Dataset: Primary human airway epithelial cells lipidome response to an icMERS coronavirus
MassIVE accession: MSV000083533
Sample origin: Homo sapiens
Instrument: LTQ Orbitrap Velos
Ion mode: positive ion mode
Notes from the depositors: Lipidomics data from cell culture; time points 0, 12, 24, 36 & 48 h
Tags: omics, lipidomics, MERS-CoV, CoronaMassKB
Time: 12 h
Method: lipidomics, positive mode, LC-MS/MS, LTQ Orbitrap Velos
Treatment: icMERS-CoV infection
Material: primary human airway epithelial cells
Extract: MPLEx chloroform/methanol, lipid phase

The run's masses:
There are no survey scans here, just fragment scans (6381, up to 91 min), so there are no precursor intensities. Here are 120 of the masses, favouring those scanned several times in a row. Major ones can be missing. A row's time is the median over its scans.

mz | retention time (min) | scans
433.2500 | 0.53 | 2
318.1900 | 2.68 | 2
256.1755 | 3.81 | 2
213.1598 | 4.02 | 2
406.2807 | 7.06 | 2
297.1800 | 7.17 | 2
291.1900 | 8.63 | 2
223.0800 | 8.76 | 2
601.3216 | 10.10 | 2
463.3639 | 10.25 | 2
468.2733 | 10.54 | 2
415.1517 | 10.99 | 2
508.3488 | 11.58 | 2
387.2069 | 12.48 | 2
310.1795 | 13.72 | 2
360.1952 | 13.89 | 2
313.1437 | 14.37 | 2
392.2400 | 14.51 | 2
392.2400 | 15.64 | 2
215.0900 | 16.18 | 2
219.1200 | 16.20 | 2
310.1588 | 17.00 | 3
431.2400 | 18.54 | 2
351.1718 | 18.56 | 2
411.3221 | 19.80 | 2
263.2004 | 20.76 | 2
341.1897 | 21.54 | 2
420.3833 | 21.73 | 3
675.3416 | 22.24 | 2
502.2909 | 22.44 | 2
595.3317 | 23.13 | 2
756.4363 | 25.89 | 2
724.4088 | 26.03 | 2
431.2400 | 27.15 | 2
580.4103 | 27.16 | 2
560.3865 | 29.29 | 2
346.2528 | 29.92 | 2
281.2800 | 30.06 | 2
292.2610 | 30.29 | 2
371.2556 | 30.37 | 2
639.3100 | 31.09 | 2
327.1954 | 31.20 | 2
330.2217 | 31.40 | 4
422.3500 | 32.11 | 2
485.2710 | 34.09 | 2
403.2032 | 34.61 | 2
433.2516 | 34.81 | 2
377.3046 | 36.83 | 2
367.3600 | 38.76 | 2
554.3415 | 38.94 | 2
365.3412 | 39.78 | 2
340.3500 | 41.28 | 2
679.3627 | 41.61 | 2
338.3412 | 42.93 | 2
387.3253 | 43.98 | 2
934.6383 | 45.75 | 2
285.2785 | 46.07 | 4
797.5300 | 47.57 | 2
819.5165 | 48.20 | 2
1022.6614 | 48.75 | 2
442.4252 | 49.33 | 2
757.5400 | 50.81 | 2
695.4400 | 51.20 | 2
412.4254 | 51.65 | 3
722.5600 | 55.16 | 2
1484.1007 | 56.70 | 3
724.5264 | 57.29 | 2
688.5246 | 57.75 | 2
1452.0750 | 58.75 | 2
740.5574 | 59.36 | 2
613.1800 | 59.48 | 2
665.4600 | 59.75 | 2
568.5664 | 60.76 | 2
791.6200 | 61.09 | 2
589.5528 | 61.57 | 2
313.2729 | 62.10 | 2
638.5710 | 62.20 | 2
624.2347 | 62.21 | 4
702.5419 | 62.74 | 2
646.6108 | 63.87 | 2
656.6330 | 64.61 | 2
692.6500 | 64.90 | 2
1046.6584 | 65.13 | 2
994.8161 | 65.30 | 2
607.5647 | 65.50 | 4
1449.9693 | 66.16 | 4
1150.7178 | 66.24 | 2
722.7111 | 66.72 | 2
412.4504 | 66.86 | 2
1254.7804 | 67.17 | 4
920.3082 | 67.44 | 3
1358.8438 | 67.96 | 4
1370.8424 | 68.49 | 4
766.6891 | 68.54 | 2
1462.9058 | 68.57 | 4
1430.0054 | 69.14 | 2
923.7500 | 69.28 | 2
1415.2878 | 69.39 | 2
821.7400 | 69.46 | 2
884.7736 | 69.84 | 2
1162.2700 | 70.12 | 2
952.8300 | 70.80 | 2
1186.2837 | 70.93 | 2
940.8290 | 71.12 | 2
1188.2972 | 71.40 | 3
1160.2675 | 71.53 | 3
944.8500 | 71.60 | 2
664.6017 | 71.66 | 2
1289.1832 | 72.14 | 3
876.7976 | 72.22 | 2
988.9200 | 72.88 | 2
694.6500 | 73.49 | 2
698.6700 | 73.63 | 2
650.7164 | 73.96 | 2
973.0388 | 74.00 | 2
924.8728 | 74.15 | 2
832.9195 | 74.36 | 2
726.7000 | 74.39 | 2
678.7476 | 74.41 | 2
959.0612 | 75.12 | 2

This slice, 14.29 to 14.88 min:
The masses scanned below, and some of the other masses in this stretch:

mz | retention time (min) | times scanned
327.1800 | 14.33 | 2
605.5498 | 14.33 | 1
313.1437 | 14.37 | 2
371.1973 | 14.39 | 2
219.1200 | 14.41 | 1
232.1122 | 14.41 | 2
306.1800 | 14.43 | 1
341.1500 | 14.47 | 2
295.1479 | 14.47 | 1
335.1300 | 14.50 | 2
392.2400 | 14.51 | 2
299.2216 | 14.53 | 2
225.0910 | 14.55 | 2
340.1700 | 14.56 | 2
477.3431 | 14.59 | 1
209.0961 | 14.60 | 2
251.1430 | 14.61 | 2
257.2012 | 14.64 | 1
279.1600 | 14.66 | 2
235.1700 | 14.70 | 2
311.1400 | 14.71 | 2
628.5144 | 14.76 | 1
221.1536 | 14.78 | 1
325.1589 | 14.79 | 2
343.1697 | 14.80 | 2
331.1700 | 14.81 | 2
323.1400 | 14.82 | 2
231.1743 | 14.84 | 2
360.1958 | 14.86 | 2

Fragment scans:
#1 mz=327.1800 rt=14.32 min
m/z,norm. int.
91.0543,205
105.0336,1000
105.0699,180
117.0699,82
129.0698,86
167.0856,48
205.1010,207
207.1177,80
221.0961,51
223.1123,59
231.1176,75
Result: Small ions: 117.0699 C9H9+, 105.0699 C8H9+, 91.0543 C7H7+. Tentative formulas, best first: C17H27O6+ 0.39.

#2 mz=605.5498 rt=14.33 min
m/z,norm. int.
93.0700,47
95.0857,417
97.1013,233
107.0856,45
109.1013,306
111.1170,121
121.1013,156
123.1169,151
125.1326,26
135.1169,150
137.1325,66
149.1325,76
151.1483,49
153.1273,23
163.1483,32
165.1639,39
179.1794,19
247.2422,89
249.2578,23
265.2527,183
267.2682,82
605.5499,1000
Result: Ion C39H73O4+, likely [M+H-H2O]+ of C39H74O5; structure open. Likely class: Glycerolipids.
Peaks: 93.0700: C7H9+; 95.0857: C7H11+; 97.1013: C7H13+; 107.0856: C8H11+; 109.1013: C8H13+; 111.1170: C8H15+; 121.1013: C9H13+; 123.1169: C9H15+; 125.1326: C9H17+; 135.1169: C10H15+; 137.1325: C10H17+; 149.1325: C11H17+; 151.1483: C11H19+; 153.1273: C10H17O+; 163.1483: C12H19+; 165.1639: C12H21+; 179.1794: C13H23+; 247.2422: C18H31+; 249.2578: C18H33+; 265.2527: C18H33O+; 267.2682: C18H35O+; 605.5499: precursor

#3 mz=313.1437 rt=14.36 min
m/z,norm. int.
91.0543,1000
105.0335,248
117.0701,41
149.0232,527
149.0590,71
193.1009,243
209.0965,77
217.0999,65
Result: Ion C19H21O4+, likely [M+H]+ of C19H20O4; structure open. Likely class: Benzene and substituted derivatives.
Peaks: 91.0543: C7H7+; 105.0335: C7H5O+; 117.0701: C9H9+ (loss of C10H12O4); 149.0232: C8H5O3+ (loss of C11H16O); 149.0590: C9H9O2+ (loss of C10H12O2); 193.1009: C15H13+ (loss of C4H8O4); 209.0965: C15H13O+ (loss of C4H8O3); 217.0999: C17H13+

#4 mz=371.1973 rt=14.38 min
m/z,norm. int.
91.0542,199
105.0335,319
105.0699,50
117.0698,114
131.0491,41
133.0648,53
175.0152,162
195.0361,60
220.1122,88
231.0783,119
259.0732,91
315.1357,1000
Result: Precursor loses C4H8 to 315.1357. Small ions: 117.0698 C9H9+, 91.0542 C7H7+.

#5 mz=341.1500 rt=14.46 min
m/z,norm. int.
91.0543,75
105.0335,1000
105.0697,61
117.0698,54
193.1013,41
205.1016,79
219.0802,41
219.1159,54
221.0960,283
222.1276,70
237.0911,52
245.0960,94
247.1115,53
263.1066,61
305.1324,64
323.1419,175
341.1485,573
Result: Tentative formulas, best first: C19H21N2O4+ 0.87. The first would be C19H20N2O4 as [M+H]+. Under C19H21N2O4+: fragment formulas: 263.1066 C18H15O2+, 247.1115 C18H15O+, 245.0960 C18H13O+, 237.0911 C16H13O2+, 222.1276 C16H16N+, 221.0960 C16H13O+, 219.1159 C17H15+, 219.0802 C16H11O+, 205.1016 C16H13+, 193.1013 C15H13+, 117.0698 C9H9+, 105.0697 C8H9+, 105.0335 C7H5O+, 91.0543 C7H7+.

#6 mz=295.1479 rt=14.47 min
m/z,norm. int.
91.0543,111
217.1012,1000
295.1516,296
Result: Ion formula probably C23H19+.
Peaks: 91.0543: C7H7+; 217.1012: C17H13+ (loss of C6H6); 295.1516: precursor

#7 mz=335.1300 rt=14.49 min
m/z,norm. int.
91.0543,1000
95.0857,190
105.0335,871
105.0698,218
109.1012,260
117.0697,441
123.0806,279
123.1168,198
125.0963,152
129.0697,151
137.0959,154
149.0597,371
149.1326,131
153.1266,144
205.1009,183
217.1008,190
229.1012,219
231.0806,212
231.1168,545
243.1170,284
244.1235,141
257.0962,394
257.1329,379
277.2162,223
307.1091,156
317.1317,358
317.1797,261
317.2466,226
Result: Small ions: 149.1326 C11H17+, 129.0697 C10H9+, 125.0963 C8H13O+, 123.1168 C9H15+, 123.0806 C8H11O+, 117.0697 C9H9+, 109.1012 C8H13+, 105.0698 C8H9+, 95.0857 C7H11+, 91.0543 C7H7+.

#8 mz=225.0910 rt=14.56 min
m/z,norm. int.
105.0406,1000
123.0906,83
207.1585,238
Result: The ion is C15H13O2+. A better scan would help confirm this. Some main peaks are unassigned, so the spectrum may be mixed.

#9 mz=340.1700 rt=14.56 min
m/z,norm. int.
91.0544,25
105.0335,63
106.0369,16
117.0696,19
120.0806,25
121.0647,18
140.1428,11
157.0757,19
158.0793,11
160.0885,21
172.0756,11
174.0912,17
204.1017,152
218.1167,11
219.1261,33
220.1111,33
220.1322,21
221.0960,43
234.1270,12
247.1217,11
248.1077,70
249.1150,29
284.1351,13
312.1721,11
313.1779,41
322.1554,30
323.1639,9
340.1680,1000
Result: Small ions: 140.1428 C9H18N+, 120.0806 C8H10N+, 117.0696 C9H9+, 91.0544 C7H7+.

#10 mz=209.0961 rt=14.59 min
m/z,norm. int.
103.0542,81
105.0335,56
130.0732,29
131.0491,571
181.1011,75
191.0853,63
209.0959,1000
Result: Ion C15H13O+, likely [M+H]+ of C15H12O; structure open. Likely class: Linear 1,3-diarylpropanoids.
Peaks: 103.0542: C8H7+ (loss of C7H6O); 105.0335: C7H5O+ (loss of C8H8); 131.0491: C9H7O+ (loss of C6H6); 181.1011: C14H13+ (loss of CO); 191.0853: C15H11+ (loss of H2O); 209.0959: precursor
Possible structures for C15H12O [M+H]+ (probability): Chalcone, O=C(C=Cc1ccccc1)c1ccccc1, p=0.49; other, p=0.51

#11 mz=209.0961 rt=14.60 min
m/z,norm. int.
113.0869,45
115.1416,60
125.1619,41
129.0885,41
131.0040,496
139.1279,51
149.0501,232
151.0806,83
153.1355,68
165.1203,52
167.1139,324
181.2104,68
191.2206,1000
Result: The ion is C15H13O+. A better scan would help confirm this. Some main peaks are unassigned, so the spectrum may be mixed.

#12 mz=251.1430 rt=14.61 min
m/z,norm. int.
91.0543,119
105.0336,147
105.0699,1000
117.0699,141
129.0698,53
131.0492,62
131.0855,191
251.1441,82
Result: The ion is C18H19O+.
Peaks: 91.0543: C7H7+ (loss of C11H12O); 105.0336: C7H5O+ (loss of C11H14); 105.0699: C8H9+ (loss of C10H10O); 117.0699: C9H9+ (loss of C9H10O); 129.0698: C10H9+ (loss of C8H10O); 131.0492: C9H7O+ (loss of C9H12); 131.0855: C10H11+ (loss of C8H8O); 251.1441: precursor
Possible structures for C18H18O [M+H]+ (probability): 1,5-diphenylhex-1-en-3-one, CC(CC(=O)C=Cc1ccccc1)c1ccccc1, p=0.13; 1-(7-bicyclo[4.2.0]octa-1,3,5-trienyl)-3-phenylbutan-2-one, CC(C(=O)CC1Cc2ccccc21)c1ccccc1, p=0.06; other, p=0.81

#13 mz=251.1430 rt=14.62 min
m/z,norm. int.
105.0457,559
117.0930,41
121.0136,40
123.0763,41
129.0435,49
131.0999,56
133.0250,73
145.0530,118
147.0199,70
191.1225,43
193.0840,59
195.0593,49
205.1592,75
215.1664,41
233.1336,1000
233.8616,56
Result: The ion is C18H19O+. A better scan would help confirm this.
Peaks: 233.1336: C18H17+ (loss of H2O)
Possible structures for C18H18O [M+H]+ (probability): 1,5-diphenylhex-1-en-3-one, CC(CC(=O)C=Cc1ccccc1)c1ccccc1, p=0.12; 1-(7-bicyclo[4.2.0]octa-1,3,5-trienyl)-3-phenylbutan-2-one, CC(C(=O)CC1Cc2ccccc21)c1ccccc1, p=0.05; other, p=0.83

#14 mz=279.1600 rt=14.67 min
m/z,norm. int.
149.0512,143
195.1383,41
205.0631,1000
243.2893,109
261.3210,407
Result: Ion formula probably C16H23O4+. A better scan would help confirm this. Some main peaks are unassigned, so the spectrum may be mixed.

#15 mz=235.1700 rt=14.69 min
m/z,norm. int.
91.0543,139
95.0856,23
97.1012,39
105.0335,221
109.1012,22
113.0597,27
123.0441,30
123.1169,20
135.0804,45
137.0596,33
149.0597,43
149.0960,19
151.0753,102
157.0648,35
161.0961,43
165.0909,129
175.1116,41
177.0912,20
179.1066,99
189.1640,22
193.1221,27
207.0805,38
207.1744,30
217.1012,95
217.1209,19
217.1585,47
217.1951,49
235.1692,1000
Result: Ion C15H23O2+, likely [M+H]+ of C15H22O2; structure open.
Peaks: 91.0543: C7H7+ (loss of C8H16O2); 95.0856: C7H11+ (loss of C8H12O2); 97.1012: C7H13+ (loss of C8H10O2); 105.0335: C7H5O+ (loss of C8H18O); 109.1012: C8H13+ (loss of C7H10O2); 113.0597: C6H9O2+ (loss of C9H14); 123.0441: C7H7O2+ (loss of C8H16); 123.1169: C9H15+ (loss of C6H8O2); 135.0804: C9H11O+ (loss of C6H12O); 137.0596: C8H9O2+ (loss of C7H14); 149.0597: C9H9O2+ (loss of C6H14); 149.0960: C10H13O+ (loss of C5H10O); 151.0753: C9H11O2+ (loss of C6H12); 161.0961: C11H13O+ (loss of C4H10O); 165.0909: C10H13O2+ (loss of C5H10); 175.1116: C12H15O+ (loss of C3H8O); 177.0912: C11H13O2+ (loss of C4H10); 179.1066: C11H15O2+ (loss of C4H8); 189.1640: C14H21+ (loss of CH2O2); 193.1221: C12H17O2+ (loss of C3H6); 207.1744: C14H23O+ (loss of CO); 217.1585: C15H21O+ (loss of H2O); 235.1692: precursor

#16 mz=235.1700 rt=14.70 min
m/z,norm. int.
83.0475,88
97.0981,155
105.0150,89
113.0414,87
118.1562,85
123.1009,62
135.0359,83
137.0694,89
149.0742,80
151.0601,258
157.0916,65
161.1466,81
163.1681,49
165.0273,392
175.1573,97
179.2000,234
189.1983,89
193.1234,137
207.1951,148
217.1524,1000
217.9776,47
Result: The ion is C15H23O2+. A better scan would help confirm this. Some main peaks are unassigned, so the spectrum may be mixed.

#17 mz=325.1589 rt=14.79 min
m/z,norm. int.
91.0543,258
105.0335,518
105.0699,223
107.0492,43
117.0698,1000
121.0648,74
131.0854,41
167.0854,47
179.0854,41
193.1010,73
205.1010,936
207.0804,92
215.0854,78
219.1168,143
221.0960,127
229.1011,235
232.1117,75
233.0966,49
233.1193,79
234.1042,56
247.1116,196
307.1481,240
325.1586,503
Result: The ion is C24H21O+.
Peaks: 91.0543: C7H7+; 105.0335: C7H5O+; 105.0699: C8H9+; 107.0492: C7H7O+; 117.0698: C9H9+; 121.0648: C8H9O+; 131.0854: C10H11+ (loss of C14H10O); 167.0854: C13H11+ (loss of C11H10O); 179.0854: C14H11+ (loss of C10H10O); 193.1010: C15H13+ (loss of C9H8O); 205.1010: C16H13+ (loss of C8H8O); 207.0804: C15H11O+ (loss of C9H10); 215.0854: C17H11+ (loss of C7H10O); 219.1168: C17H15+ (loss of C7H6O); 221.0960: C16H13O+ (loss of C8H8); 229.1011: C18H13+ (loss of C6H8O); 233.0966: C17H13O+ (loss of C7H8); 247.1116: C18H15O+ (loss of C6H6); 307.1481: C24H19+ (loss of H2O); 325.1586: precursor

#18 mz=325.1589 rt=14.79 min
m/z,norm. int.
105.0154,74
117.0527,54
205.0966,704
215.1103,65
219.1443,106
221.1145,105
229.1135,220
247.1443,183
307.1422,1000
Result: The ion is C24H21O+. A better scan would help confirm this. Some main peaks are unassigned, so the spectrum may be mixed.

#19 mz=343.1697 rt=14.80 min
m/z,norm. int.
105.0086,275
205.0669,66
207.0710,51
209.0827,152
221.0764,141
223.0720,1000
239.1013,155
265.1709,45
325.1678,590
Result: Ion formula probably C24H23O2+. A better scan would help confirm this. Some main peaks are unassigned, so the spectrum may be mixed.

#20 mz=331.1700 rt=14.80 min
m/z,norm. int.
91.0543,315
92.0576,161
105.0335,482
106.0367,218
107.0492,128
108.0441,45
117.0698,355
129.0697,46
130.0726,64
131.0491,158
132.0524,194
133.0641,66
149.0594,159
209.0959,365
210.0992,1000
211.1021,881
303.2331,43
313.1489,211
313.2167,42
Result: Small ions: 117.0698 C9H9+, 91.0543 C7H7+.

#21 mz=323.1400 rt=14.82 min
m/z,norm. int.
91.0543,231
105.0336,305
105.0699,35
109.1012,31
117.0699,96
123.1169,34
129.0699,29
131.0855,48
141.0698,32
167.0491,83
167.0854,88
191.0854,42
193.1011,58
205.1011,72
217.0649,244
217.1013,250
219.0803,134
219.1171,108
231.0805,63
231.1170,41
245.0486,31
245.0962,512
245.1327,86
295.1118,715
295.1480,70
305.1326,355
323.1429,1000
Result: Ion formula probably C24H19O+.
Peaks: 91.0543: C7H7+; 105.0336: C7H5O+; 105.0699: C8H9+; 117.0699: C9H9+; 129.0699: C10H9+ (loss of C14H10O); 131.0855: C10H11+ (loss of C14H8O); 141.0698: C11H9+ (loss of C13H10O); 167.0491: C12H7O+ (loss of C12H12); 167.0854: C13H11+ (loss of C11H8O); 191.0854: C15H11+ (loss of C9H8O); 193.1011: C15H13+ (loss of C9H6O); 205.1011: C16H13+ (loss of C8H6O); 217.0649: C16H9O+ (loss of C8H10); 217.1013: C17H13+ (loss of C7H6O); 219.0803: C16H11O+ (loss of C8H8); 219.1171: C17H15+ (loss of C7H4O); 231.0805: C17H11O+ (loss of C7H8); 231.1170: C18H15+ (loss of C6H4O); 245.0962: C18H13O+ (loss of C6H6); 295.1118: C22H15O+ (loss of C2H4); 295.1480: C23H19+ (loss of CO); 305.1326: C24H17+ (loss of H2O); 323.1429: precursor

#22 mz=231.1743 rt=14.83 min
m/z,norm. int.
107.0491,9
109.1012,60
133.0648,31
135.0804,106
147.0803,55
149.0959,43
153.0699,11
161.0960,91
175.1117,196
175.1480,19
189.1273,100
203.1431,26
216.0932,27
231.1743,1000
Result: The ion is C16H23O+.
Peaks: 107.0491: C7H7O+ (loss of C9H16); 109.1012: C8H13+ (loss of C8H10O); 133.0648: C9H9O+ (loss of C7H14); 135.0804: C9H11O+ (loss of C7H12); 147.0803: C10H11O+ (loss of C6H12); 149.0959: C10H13O+ (loss of C6H10); 161.0960: C11H13O+ (loss of C5H10); 175.1117: C12H15O+ (loss of C4H8); 175.1480: C13H19+ (loss of C3H4O); 189.1273: C13H17O+ (loss of C3H6); 203.1431: C14H19O+ (loss of C2H4); 231.1743: precursor

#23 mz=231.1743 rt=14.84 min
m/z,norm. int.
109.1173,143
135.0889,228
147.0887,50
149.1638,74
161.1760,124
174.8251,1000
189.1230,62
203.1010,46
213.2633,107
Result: The ion is C16H23O+. A better scan would help confirm this. Some main peaks are unassigned, so the spectrum may be mixed.

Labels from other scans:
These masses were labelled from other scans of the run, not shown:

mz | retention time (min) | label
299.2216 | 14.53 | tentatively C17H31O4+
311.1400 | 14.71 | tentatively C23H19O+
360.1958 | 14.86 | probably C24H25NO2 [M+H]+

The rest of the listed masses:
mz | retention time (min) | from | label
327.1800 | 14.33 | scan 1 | no label
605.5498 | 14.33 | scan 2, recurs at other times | probably C39H74O5 [M+H-H2O]+ (perhaps background, or a peak's tail)
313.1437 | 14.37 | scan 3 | probably C19H20O4 [M+H]+
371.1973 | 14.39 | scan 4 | no label
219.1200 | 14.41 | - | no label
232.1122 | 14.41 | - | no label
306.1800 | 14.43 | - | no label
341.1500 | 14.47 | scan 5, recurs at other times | no label (perhaps background, or a peak's tail)
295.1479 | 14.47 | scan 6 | tentatively C23H19+
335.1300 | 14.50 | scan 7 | no label
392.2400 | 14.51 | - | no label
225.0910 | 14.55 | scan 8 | probably C15H13O2+ (the spectrum may be mixed)
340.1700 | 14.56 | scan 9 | no label
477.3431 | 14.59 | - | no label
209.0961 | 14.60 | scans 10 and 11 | probably C15H12O [M+H]+
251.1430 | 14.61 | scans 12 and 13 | C18H19O+
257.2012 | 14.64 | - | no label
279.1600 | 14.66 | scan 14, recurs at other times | tentatively C16H23O4+ (the spectrum may be mixed) (perhaps background, or a peak's tail)
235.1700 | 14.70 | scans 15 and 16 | probably C15H22O2 [M+H]+
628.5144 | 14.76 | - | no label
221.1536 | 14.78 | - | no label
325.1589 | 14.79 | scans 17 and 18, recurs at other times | C24H21O+ (perhaps background, or a peak's tail)
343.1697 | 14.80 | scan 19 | tentatively C24H23O2+ (the spectrum may be mixed)
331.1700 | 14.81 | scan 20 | no label
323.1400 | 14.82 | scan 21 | tentatively C24H19O+
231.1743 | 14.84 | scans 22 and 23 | C16H23O+